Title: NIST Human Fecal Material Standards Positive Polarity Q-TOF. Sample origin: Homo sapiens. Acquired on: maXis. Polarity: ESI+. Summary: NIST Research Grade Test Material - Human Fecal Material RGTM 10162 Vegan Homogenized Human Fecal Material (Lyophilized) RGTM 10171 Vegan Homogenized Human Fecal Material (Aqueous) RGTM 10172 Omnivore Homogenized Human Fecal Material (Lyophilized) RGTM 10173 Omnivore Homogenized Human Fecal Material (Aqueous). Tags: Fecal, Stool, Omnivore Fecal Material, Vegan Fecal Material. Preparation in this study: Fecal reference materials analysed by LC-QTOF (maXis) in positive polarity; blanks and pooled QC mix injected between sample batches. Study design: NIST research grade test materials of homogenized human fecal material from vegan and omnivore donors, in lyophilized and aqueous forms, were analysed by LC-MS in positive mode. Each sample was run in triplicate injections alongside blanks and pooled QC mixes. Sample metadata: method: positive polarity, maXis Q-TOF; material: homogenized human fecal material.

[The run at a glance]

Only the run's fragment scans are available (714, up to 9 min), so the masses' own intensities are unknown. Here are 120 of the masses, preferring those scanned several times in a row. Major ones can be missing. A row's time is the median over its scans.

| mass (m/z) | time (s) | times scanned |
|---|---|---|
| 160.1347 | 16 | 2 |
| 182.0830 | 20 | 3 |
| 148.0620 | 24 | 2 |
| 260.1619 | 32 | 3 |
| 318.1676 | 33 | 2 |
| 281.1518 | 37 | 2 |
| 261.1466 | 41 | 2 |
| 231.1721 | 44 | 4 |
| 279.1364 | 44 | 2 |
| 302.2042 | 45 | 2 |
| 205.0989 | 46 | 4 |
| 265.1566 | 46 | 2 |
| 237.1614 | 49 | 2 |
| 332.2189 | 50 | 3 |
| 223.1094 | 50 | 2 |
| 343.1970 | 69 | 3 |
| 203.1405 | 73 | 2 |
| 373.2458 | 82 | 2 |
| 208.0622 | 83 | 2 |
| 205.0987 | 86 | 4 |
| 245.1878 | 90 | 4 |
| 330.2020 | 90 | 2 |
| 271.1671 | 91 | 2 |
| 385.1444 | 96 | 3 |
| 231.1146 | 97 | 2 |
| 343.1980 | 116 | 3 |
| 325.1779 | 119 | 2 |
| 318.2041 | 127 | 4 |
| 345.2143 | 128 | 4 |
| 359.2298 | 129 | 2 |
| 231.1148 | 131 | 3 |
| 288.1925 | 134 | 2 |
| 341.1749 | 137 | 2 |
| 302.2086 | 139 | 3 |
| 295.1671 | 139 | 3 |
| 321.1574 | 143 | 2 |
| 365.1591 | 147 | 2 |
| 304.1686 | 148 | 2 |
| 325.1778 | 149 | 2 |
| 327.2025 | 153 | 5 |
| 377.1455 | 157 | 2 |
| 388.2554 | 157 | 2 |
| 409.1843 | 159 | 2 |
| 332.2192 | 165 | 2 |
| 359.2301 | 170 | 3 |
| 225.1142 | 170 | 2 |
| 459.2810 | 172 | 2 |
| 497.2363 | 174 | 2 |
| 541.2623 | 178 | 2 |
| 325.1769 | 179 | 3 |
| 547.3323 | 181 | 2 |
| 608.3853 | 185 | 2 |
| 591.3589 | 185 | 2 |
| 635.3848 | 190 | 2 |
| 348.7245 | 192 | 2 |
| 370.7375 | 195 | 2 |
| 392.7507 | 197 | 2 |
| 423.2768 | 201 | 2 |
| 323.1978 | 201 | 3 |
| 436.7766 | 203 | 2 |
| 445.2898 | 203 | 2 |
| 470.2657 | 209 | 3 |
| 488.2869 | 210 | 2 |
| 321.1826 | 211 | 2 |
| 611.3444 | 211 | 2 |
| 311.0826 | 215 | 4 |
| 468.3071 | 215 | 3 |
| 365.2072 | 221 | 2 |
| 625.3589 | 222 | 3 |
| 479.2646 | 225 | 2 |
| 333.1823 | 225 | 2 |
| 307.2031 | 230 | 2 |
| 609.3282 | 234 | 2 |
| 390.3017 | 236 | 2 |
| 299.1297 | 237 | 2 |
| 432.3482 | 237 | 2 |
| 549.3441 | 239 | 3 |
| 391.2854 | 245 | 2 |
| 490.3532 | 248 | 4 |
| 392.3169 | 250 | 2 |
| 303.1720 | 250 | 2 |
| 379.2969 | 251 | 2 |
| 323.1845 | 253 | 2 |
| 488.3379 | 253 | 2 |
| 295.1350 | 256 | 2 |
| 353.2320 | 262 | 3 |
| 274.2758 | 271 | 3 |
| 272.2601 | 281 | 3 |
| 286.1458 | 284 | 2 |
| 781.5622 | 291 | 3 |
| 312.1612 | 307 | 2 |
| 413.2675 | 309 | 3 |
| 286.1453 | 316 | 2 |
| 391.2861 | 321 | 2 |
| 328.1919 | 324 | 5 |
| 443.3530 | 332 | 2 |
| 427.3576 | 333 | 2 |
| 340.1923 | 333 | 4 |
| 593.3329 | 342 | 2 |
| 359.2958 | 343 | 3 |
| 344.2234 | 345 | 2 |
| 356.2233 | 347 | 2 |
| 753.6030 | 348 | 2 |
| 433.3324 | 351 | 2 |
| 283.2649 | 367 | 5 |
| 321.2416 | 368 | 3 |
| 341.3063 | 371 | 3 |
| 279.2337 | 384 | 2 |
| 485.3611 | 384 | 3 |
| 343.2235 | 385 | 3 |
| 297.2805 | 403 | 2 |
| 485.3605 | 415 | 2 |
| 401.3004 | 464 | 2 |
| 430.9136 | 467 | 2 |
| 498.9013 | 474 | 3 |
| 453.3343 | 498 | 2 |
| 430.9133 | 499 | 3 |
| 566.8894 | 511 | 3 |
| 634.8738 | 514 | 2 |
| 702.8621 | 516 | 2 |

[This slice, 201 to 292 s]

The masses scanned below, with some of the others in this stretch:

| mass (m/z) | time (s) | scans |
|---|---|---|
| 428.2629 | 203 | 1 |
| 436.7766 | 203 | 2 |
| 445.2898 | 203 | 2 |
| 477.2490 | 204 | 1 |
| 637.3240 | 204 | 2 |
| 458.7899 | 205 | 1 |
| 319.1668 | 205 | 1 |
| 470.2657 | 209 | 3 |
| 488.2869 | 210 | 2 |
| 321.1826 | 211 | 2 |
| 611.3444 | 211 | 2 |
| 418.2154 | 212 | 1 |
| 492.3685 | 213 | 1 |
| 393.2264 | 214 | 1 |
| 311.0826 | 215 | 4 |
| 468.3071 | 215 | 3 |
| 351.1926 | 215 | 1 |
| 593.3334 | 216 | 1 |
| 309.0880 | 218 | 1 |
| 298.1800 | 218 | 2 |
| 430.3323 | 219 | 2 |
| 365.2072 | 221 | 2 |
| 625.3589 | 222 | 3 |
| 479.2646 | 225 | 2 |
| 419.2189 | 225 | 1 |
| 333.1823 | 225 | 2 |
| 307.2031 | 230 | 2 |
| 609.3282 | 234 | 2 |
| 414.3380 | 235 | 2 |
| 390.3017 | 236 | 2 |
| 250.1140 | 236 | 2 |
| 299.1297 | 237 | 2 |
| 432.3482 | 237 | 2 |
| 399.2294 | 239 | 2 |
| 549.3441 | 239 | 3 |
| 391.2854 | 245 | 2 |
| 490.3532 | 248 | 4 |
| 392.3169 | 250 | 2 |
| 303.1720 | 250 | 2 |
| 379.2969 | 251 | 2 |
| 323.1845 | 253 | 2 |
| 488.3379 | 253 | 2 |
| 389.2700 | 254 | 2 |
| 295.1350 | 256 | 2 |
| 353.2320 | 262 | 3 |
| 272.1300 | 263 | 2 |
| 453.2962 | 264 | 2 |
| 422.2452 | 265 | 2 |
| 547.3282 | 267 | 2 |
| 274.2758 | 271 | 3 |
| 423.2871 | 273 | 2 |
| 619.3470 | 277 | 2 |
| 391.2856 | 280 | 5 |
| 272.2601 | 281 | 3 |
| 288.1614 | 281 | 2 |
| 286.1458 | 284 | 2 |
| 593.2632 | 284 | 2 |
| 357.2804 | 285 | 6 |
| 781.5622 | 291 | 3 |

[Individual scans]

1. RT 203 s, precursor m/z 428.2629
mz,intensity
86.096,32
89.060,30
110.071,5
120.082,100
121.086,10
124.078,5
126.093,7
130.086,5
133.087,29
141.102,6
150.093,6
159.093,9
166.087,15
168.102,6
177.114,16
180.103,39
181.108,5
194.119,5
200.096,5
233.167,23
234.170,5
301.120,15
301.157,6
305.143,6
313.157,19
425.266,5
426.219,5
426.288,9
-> By mass alone: 89.060 C4H9O2+, 86.096 C5H12N+. Often a marker: 89.060 (polyethylene glycol unit), 86.096 (leucine or isoleucine immonium); isomers are possible.

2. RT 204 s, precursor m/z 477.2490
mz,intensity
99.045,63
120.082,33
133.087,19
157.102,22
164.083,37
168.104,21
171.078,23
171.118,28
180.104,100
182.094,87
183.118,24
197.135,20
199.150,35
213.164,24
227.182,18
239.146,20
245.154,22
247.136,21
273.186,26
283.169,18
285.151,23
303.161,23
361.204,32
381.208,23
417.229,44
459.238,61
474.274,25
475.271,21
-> Ranked ion formulas (unconfirmed): C21H37N2O10+, score 0.10. Neutral losses: H2O to 459.238, C2H4O2 to 417.229.

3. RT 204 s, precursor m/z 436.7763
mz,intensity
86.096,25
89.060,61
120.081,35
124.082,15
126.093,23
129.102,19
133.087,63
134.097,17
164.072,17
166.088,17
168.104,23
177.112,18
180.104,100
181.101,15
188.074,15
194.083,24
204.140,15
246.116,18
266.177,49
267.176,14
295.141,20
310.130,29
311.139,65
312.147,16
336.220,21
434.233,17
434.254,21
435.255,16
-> By mass alone: 89.060 C4H9O2+, 86.096 C5H12N+. Often a marker: 89.060 (polyethylene glycol unit), 86.096 (leucine or isoleucine immonium); isomers are possible.

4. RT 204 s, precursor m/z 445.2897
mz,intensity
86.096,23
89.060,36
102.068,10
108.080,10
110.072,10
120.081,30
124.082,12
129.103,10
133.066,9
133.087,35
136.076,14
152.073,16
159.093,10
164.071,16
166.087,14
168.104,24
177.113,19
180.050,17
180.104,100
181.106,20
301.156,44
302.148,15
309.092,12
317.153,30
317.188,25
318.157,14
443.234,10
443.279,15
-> By mass alone: 89.060 C4H9O2+, 86.096 C5H12N+. Often a marker: 89.060 (polyethylene glycol unit), 86.096 (leucine or isoleucine immonium); isomers are possible.

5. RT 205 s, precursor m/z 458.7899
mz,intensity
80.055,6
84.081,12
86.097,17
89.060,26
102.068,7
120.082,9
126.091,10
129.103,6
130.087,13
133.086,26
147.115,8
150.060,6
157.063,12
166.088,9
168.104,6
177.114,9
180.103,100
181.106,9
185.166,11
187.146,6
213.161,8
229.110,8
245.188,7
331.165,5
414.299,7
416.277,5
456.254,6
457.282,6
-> By mass alone: 89.060 C4H9O2+, 86.097 C5H12N+, 84.081 C5H10N+. Often a marker: 89.060 (polyethylene glycol unit), 86.097 (leucine or isoleucine immonium); isomers are possible.

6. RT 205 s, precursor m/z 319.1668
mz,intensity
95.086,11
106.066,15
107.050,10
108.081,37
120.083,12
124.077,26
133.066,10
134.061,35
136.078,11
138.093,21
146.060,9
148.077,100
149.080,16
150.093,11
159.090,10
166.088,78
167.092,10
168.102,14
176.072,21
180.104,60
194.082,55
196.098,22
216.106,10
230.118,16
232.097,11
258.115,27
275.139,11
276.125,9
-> Ion formula probably C17H23N2O4+. (p = 0.53).
Peaks:
- 276.125 C15H18NO4+ loss of C2H5N
- 275.139 C15H19N2O3+ loss of C2H4O
- 258.115 C15H16NO3+ loss of C2H7NO
- 232.097 C13H14NO3+ loss of C4H9NO
- 230.118 C14H16NO2+ loss of C3H7NO2
- 196.098 C10H14NO3+ loss of C7H9NO
- 194.082 C10H12NO3+ loss of C7H11NO
- 180.104 C10H14NO2+ loss of C7H9NO2
- 176.072 C10H10NO2+ loss of C7H13NO2
- 168.102 C9H14NO2+ loss of C8H9NO2
- 166.088 C9H12NO2+ loss of C8H11NO2
- 150.093 C9H12NO+ loss of C8H11NO3
- 148.077 C9H10NO+ loss of C8H13NO3
- 146.060 C9H8NO+ loss of C8H15NO3
- 138.093 C8H12NO+ loss of C9H11NO3
- 136.078 C8H10NO+ loss of C9H13NO3
- 134.061 C8H8NO+ loss of C9H15NO3
- 133.066 C9H9O+ loss of C8H14N2O3
- 124.077 C7H10NO+ loss of C10H13NO3
- 120.083 C8H10N+ loss of C9H13NO4
- 108.081 C7H10N+
- 107.050 C7H7O+
- 106.066 C7H8N+
- 95.086 C7H11+

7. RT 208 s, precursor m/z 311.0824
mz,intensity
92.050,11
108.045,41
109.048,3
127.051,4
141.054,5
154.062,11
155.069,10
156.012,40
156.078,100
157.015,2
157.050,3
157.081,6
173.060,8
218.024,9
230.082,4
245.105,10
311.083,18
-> Likely Sulfadimethoxine, COc1cc(NS(=O)(=O)c2ccc(N)cc2)nc(OC)n1 (C12H14N4O4S, [M+H]+). (p = 0.79). Class: Benzene and substituted derivatives.
Possible structures for C12H14N4O4S [M+H]+ (probability):
- Sulfadimethoxine, COc1cc(NS(=O)(=O)c2ccc(N)cc2)nc(OC)n1 0.79
- sulphamoprine, COc1cc(OC)nc(NS(=O)(=O)c2ccc(N)cc2)n1 0.09
- Sulfadoxine, COc1ncnc(NS(=O)(=O)c2ccc(N)cc2)c1OC 0.05
- not listed 0.07
Peaks:
- 311.083 C12H15N4O4S+ precursor
- 245.105 C12H13N4O2+ loss of H2O2S
- 218.024 C6H8N3O4S+ (piece *S(=O)(=O)Nc1cc(OC)nc(OC)n1)
- 156.078 C6H10N3O2+ (piece *Nc1cc(OC)nc(OC)n1)
- 156.012 C6H6NO2S+ (piece *S(=O)(=O)c1ccc(N)cc1)
- 154.062 C6H8N3O2+ (piece *Nc1cc(OC)nc(OC)n1)
- 127.051 C5H7N2O2+ loss of C7H8N2O2S
- 108.045 C6H6NO+
- 92.050 C6H6N+ (piece *c1ccc(N)cc1)

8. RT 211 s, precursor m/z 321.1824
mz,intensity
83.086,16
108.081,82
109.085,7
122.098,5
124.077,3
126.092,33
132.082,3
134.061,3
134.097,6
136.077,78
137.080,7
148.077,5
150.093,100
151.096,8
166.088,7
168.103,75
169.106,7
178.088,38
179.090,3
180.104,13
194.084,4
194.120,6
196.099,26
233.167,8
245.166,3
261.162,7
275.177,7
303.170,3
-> Ion C17H25N2O4+, likely [M+H]+ of C17H24N2O4; structure open. (p = 0.90).
Peaks:
- 275.177 C16H23N2O2+ loss of CH2O2
- 261.162 C15H21N2O2+ loss of C2H4O2
- 233.167 C14H21N2O+ loss of C3H4O3
- 196.099 C10H14NO3+ loss of C7H11NO
- 194.120 C11H16NO2+ loss of C6H9NO2
- 180.104 C10H14NO2+ loss of C7H11NO2
- 178.088 C10H12NO2+ loss of C7H13NO2
- 168.103 C9H14NO2+ loss of C8H11NO2
- 166.088 C9H12NO2+ loss of C8H13NO2
- 150.093 C9H12NO+ loss of C8H13NO3
- 148.077 C9H10NO+ loss of C8H15NO3
- 136.077 C8H10NO+ loss of C9H15NO3
- 134.097 C9H12N+ loss of C8H13NO4
- 126.092 C7H12NO+ loss of C10H13NO3
- 122.098 C8H12N+ loss of C9H13NO4
- 108.081 C7H10N+
- 83.086 C6H11+

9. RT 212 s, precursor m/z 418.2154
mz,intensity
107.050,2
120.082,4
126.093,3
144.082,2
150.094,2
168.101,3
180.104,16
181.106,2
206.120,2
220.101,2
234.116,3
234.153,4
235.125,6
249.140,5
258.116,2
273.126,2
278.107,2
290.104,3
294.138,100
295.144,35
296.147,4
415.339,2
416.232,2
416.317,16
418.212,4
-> Ranked ion formulas (unconfirmed): C25H28N3O3+, score 0.18.

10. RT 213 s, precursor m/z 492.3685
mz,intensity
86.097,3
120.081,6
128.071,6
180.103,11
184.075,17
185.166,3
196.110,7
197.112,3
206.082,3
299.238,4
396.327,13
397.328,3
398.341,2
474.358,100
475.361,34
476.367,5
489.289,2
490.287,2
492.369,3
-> Ion C29H50NO5+, likely [M+H]+ of C29H49NO5; structure open. (p = 0.74).
Peaks:
- 492.369 C29H50NO5+ precursor
- 474.358 C29H48NO4+ loss of H2O
- 396.327 C27H42NO+
- 184.075 C12H10NO+
- 180.103 C10H14NO2+
- 128.071 C6H10NO2+
- 120.081 C8H10N+

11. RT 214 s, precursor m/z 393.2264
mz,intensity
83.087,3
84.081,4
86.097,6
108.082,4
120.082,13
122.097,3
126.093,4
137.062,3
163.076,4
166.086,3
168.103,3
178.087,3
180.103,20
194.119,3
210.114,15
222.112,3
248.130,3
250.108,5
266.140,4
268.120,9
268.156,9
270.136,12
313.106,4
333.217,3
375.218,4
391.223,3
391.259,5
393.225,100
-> Ranked ion formulas (unconfirmed): C17H33N2O8+, score 0.25. Neutral losses: H2O to 375.218. By mass alone: 108.082 C7H10N+, 86.097 C5H12N+, 84.081 C5H10N+, 83.087 C6H11+. Often a marker: 86.097 (leucine or isoleucine immonium), 84.081 (lysine or pipecolate immonium); isomers are possible.

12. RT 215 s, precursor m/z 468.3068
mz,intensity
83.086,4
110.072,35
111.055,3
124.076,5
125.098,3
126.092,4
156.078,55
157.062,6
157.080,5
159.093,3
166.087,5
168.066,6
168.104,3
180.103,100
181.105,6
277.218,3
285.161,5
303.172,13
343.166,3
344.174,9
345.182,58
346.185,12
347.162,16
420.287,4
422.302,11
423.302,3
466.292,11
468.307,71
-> Ion formula probably C24H42N3O6+. (p = 0.77).
Peaks:
- 468.307 C24H42N3O6+ precursor
- 422.302 C23H40N3O4+ loss of CH2O2
- 180.103 C10H14NO2+
- 168.066 C8H10NO3+
- 166.087 C9H12NO2+
- 157.062 C6H9N2O3+
- 156.078 C6H10N3O2+
- 126.092 C7H12NO+
- 124.076 C7H10NO+
- 110.072 C5H8N3+

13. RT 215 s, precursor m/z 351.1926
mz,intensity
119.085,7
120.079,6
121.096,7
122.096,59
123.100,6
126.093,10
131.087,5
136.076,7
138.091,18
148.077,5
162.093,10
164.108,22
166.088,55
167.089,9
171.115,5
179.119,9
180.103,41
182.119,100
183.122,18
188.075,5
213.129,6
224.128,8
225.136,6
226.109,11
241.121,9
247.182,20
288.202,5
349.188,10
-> Ion formula probably C18H27N2O5+. (p = 0.83).
Peaks:
- 247.182 C15H23N2O+ loss of C3H4O4
- 226.109 C11H16NO4+ loss of C7H11NO
- 224.128 C12H18NO3+ loss of C6H9NO2
- 213.129 C15H17O+ loss of C3H10N2O4
- 182.119 C10H16NO2+ loss of C8H11NO3
- 180.103 C10H14NO2+ loss of C8H13NO3
- 179.119 C10H15N2O+ loss of C8H12O4
- 171.115 C8H15N2O2+ loss of C10H12O3
- 166.088 C9H12NO2+ loss of C9H15NO3
- 164.108 C10H14NO+ loss of C8H13NO4
- 162.093 C10H12NO+ loss of C8H15NO4
- 148.077 C9H10NO+
- 138.091 C8H12NO+
- 136.076 C8H10NO+
- 131.087 C10H11+
- 126.093 C7H12NO+
- 122.096 C8H12N+
- 119.085 C9H11+

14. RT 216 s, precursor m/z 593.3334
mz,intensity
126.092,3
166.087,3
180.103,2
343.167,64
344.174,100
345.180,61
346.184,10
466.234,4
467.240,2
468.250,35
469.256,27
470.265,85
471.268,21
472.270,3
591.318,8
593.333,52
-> Ion C33H45N4O6+, likely [M+H]+ of C33H44N4O6; structure open. (p = 0.82). Class: Tetrapyrroles and derivatives. This scan alone may not settle the call.
Possible structures for C33H44N4O6 [M+H]+ (probability):
- CCC1=C(C)C(=O)NC1CC1=NC(=Cc2[nH]c(CC3NC(=O)C(CC)C3C)c(C)c2CCC(=O)O)C(CCC(=O)O)=C1C (in silico) 0.10
- CCC=C(C)C(Cc1[nH]c(C=C2N=C(CC3NC(=O)C(C)=C3CC)C(C)=C2CCC(=O)O)c(CCC(=O)O)c1C)NC=O 0.03
- not listed 0.87
Peaks:
- 593.333 C33H45N4O6+ precursor
- 470.265 C26H36N3O5+ loss of C7H9NO
- 469.256 C30H33N2O3+
- 468.250 C26H34N3O5+ loss of C7H11NO

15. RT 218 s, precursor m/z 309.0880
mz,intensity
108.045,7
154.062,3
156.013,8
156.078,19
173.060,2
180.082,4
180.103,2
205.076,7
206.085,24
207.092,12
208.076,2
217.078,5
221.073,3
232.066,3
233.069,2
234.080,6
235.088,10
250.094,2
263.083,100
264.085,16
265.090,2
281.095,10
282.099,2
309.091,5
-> Likely Flazin, O=C(O)c1cc2c([nH]c3ccccc32)c(-c2ccc(CO)o2)n1 (C17H12N2O4, [M+H]+). (p = 0.80). Class: Harmala alkaloids.
Possible structures for C17H12N2O4 [M+H]+ (probability):
- Flazin, O=C(O)c1cc2c([nH]c3ccccc32)c(-c2ccc(CO)o2)n1 0.80
- not listed 0.20
Peaks:
- 309.091 C17H13N2O4+ precursor
- 281.095 C16H13N2O3+ loss of CO
- 263.083 C16H11N2O2+ loss of CH2O2
- 235.088 C15H11N2O+ loss of C2H2O3
- 217.078 C15H9N2+ loss of C2H4O4
- 207.092 C14H11N2+ loss of C3H2O4
- 205.076 C14H9N2+ loss of C3H4O4
- 180.082 C13H10N+ loss of C4H3NO4
- 108.045 C6H6NO+

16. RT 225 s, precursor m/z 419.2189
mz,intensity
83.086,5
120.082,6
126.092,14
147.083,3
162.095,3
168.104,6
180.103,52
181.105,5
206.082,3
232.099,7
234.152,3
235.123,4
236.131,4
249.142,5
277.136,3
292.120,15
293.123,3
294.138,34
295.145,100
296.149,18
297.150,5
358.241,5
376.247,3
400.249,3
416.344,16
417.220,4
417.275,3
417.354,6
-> Ranked ion formulas (unconfirmed): C22H31N2O6+, score 0.22.

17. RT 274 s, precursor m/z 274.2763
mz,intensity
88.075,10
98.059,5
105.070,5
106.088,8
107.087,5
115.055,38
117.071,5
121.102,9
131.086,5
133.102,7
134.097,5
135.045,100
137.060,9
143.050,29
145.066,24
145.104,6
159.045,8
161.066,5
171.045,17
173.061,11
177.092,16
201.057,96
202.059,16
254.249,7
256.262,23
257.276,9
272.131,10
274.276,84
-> The ion is C16H36NO2+.

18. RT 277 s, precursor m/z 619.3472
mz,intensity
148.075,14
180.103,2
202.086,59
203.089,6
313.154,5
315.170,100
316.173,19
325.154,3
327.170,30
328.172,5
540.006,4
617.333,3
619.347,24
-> Likely Stercobilinogen, CCC1C(=O)NC(Cc2[nH]c(Cc3[nH]c(CC4NC(=O)C(C)C4CC)c(C)c3CCC(=O)O)c(CCC(=O)O)c2C)C1C (C33H48N4O6, [M+Na]+). (p = 0.76).
Possible structures for C33H48N4O6 [M+Na]+ (probability):
- Stercobilinogen, CCC1C(=O)NC(Cc2[nH]c(Cc3[nH]c(CC4NC(=O)C(C)C4CC)c(C)c3CCC(=O)O)c(CCC(=O)O)c2C)C1C 0.76
- not listed 0.24
Peaks:
- 619.347 C33H48N4NaO6+ precursor
- 148.075 C7H11NNaO+

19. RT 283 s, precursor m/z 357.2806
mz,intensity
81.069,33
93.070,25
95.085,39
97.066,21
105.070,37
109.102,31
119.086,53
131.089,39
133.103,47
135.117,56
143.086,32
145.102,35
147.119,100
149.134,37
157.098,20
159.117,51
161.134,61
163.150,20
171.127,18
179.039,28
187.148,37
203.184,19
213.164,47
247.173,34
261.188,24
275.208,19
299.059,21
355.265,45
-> The ion is C24H37O2+. (p = 0.96).
Peaks:
- 261.188 C17H25O2+ loss of C7H12
- 247.173 C16H23O2+ loss of C8H14
- 213.164 C16H21+ loss of C8H16O2
- 187.148 C14H19+ loss of C10H18O2
- 163.150 C12H19+ loss of C12H18O2
- 161.134 C12H17+ loss of C12H20O2
- 159.117 C12H15+ loss of C12H22O2
- 149.134 C11H17+
- 147.119 C11H15+
- 145.102 C11H13+
- 143.086 C11H11+
- 135.117 C10H15+
- 133.103 C10H13+
- 119.086 C9H11+
- 109.102 C8H13+
- 105.070 C8H9+
- 97.066 C6H9O+
- 95.085 C7H11+
- 93.070 C7H9+
- 81.069 C6H9+

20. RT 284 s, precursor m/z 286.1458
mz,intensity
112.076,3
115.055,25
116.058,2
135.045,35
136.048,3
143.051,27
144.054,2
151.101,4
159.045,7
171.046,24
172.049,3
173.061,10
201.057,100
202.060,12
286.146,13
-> [M+H]+ of Piperine (C17H19NO3); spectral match. O=C(C=CC=Cc1ccc2c(c1)OCO2)N1CCCCC1. Compound class: Alkaloids and derivatives.
Peaks:
- 286.146 C17H20NO3+ precursor
- 201.057 C12H9O3+ (piece *C(=O)C=CC=Cc1ccc2c(c1)OCO2)
- 173.061 C11H9O2+ (piece *C=CC=Cc1ccc2c(c1)OCO2)
- 171.046 C11H7O2+ loss of C6H13NO
- 159.045 C10H7O2+ loss of C7H13NO
- 143.051 C10H7O+ loss of C7H13NO2
- 135.045 C8H7O2+ loss of C9H13NO
- 115.055 C9H7+ loss of C8H13NO3
- 112.076 C6H10NO+ (piece *C(=O)N1CCCCC1)

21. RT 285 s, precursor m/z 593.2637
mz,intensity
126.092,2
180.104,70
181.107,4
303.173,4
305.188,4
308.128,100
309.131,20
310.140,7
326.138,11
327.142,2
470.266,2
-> Appears at about the same time as scan 20, and the two masses fit one molecule, C17H19NO3, as [M+H]+ there and [2M+Na]+ here. Likely Piperine, O=C(C=CC=Cc1ccc2c(c1)OCO2)N1CCCCC1 (C17H19NO3, [2M+Na]+). (p = 0.86). Class: Benzodioxoles. Another ion of the same compound would help confirm this.
Peaks:
- 180.104 C10H14NO2+

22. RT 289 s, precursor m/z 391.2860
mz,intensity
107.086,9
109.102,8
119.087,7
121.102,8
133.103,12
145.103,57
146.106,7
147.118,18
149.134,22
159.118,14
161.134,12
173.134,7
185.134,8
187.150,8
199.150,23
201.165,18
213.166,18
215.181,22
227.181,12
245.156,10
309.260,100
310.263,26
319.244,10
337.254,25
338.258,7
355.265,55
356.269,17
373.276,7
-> Level 2: 12-Ketolithocholic acid | C24H38O4 | [M+H]+ | CC(CCC(=O)O)C1CCC2C3CCC4CC(O)CCC4(C)C3CC(=O)C12C. (Steroids and steroid derivatives).
Peaks:
- 373.276 C24H37O3+ loss of H2O
- 355.265 C24H35O2+ loss of 2 H2O
- 337.254 C24H33O+ loss of 3 H2O
- 319.244 C24H31+
- 309.260 C23H33+
- 245.156 C16H21O2+ loss of C8H18O2
- 227.181 C17H23+ loss of C7H16O4
- 215.181 C16H23+ loss of C8H16O4
- 213.166 C16H21+ loss of C8H18O4
- 201.165 C15H21+ loss of C9H18O4
- 199.150 C15H19+ loss of C9H20O4
- 187.150 C14H19+
- 185.134 C14H17+
- 173.134 C13H17+
- 161.134 C12H17+
- 159.118 C12H15+
- 149.134 C11H17+
- 147.118 C11H15+
- 145.103 C11H13+
- 133.103 C10H13+
- 121.102 C9H13+
- 119.087 C9H11+
- 109.102 C8H13+
- 107.086 C8H11+

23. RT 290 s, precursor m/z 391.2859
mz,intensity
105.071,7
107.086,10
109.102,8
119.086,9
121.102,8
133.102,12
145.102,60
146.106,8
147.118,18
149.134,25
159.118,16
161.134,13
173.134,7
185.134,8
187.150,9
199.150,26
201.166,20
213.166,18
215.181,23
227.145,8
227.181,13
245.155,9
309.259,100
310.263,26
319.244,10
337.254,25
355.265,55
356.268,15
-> 12-Ketolithocholic acid, C24H38O4, [M+H]+, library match (level 2). SMILES CC(CCC(=O)O)C1CCC2C3CCC4CC(O)CCC4(C)C3CC(=O)C12C. (Steroids and steroid derivatives).
Peaks:
- 355.265 C24H35O2+ loss of 2 H2O
- 337.254 C24H33O+ loss of 3 H2O
- 319.244 C24H31+
- 309.259 C23H33+
- 245.155 C16H21O2+ loss of C8H18O2
- 227.181 C17H23+ loss of C7H16O4
- 215.181 C16H23+ loss of C8H16O4
- 213.166 C16H21+ loss of C8H18O4
- 201.166 C15H21+ loss of C9H18O4
- 199.150 C15H19+ loss of C9H20O4
- 187.150 C14H19+
- 185.134 C14H17+
- 173.134 C13H17+
- 161.134 C12H17+
- 159.118 C12H15+
- 149.134 C11H17+
- 147.118 C11H15+
- 145.102 C11H13+
- 133.102 C10H13+
- 121.102 C9H13+
- 119.086 C9H11+
- 109.102 C8H13+
- 107.086 C8H11+
- 105.071 C8H9+

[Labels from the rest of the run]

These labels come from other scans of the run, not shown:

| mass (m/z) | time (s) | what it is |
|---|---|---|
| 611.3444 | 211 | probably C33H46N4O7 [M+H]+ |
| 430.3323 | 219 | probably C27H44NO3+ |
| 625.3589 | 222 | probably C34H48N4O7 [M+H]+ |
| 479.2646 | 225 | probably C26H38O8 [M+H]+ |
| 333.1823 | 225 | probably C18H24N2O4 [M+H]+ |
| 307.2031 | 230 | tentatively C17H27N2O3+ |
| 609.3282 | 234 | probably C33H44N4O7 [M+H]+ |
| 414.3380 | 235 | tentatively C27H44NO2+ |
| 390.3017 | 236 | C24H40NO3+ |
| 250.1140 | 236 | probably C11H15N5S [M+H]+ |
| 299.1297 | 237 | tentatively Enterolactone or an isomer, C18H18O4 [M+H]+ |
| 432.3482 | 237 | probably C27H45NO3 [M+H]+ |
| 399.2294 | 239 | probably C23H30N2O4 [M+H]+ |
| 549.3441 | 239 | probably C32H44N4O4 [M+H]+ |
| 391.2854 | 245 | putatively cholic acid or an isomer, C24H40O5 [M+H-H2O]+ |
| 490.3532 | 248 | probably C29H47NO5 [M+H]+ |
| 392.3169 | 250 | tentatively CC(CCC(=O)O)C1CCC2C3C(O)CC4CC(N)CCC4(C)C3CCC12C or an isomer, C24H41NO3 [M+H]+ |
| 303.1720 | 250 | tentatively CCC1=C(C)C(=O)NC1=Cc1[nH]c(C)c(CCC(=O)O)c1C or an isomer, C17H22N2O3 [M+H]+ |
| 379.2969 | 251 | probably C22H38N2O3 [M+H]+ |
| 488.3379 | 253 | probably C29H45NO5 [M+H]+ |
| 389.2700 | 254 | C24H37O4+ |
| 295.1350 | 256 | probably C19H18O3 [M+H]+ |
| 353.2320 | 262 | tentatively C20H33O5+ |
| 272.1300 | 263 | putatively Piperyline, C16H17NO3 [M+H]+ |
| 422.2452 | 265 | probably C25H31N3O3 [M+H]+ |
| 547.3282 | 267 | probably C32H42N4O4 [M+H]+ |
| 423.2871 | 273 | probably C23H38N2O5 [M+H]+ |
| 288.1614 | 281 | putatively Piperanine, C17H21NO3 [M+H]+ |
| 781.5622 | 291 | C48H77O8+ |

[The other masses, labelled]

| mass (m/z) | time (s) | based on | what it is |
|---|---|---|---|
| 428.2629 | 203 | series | probably an ethoxylated polymer, in a series with steps of C2H4O |
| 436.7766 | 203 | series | probably an ethoxylated polymer, in a series with steps of C2H4O |
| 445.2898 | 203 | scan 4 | unknown |
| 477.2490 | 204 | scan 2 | unknown |
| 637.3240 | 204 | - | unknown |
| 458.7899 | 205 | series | probably an ethoxylated polymer, in a series with steps of C2H4O |
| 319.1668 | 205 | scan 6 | tentatively C17H23N2O4+ |
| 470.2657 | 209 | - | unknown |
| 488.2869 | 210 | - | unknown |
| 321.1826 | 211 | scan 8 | probably C17H24N2O4 [M+H]+ |
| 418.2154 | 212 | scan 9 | unknown |
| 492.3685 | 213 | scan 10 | probably C29H49NO5 [M+H]+ |
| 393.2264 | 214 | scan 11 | unknown |
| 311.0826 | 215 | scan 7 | likely Sulfadimethoxine, C12H14N4O4S [M+H]+, often an added standard |
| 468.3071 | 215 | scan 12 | tentatively C24H42N3O6+ |
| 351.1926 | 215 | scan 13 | tentatively C18H27N2O5+ |
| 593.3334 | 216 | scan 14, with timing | probably [M+H-H2O]+ of the molecule that gives 611.3444 (C33H46N4O7) |
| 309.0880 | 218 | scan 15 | likely Flazin, C17H12N2O4 [M+H]+ |
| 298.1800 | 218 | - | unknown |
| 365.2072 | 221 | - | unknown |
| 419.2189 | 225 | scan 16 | unknown |
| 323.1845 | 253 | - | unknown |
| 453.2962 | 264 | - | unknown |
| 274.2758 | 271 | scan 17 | probably C16H36NO2+ |
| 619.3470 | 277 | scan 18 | likely Stercobilinogen, C33H48N4O6 [M+Na]+ |
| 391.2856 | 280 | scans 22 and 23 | putatively 12-Ketolithocholic acid, C24H38O4 [M+H]+ |
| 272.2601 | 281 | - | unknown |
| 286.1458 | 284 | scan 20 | putatively Piperine, C17H19NO3 [M+H]+ |
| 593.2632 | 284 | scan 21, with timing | probably [2M+Na]+ of the molecule that gives 286.1458 (putatively Piperine) |
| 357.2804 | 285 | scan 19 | C24H37O2+ |

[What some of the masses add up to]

- At 211 s, 2 masses probably come from one molecule, C33H46N4O7: 611.3444 [M+H]+ and 593.3334 [M+H-H2O]+.
- At 284 s, 2 masses probably come from one molecule, putatively Piperine (C17H19NO3): 286.1458 [M+H]+ and 593.2632 [2M+Na]+.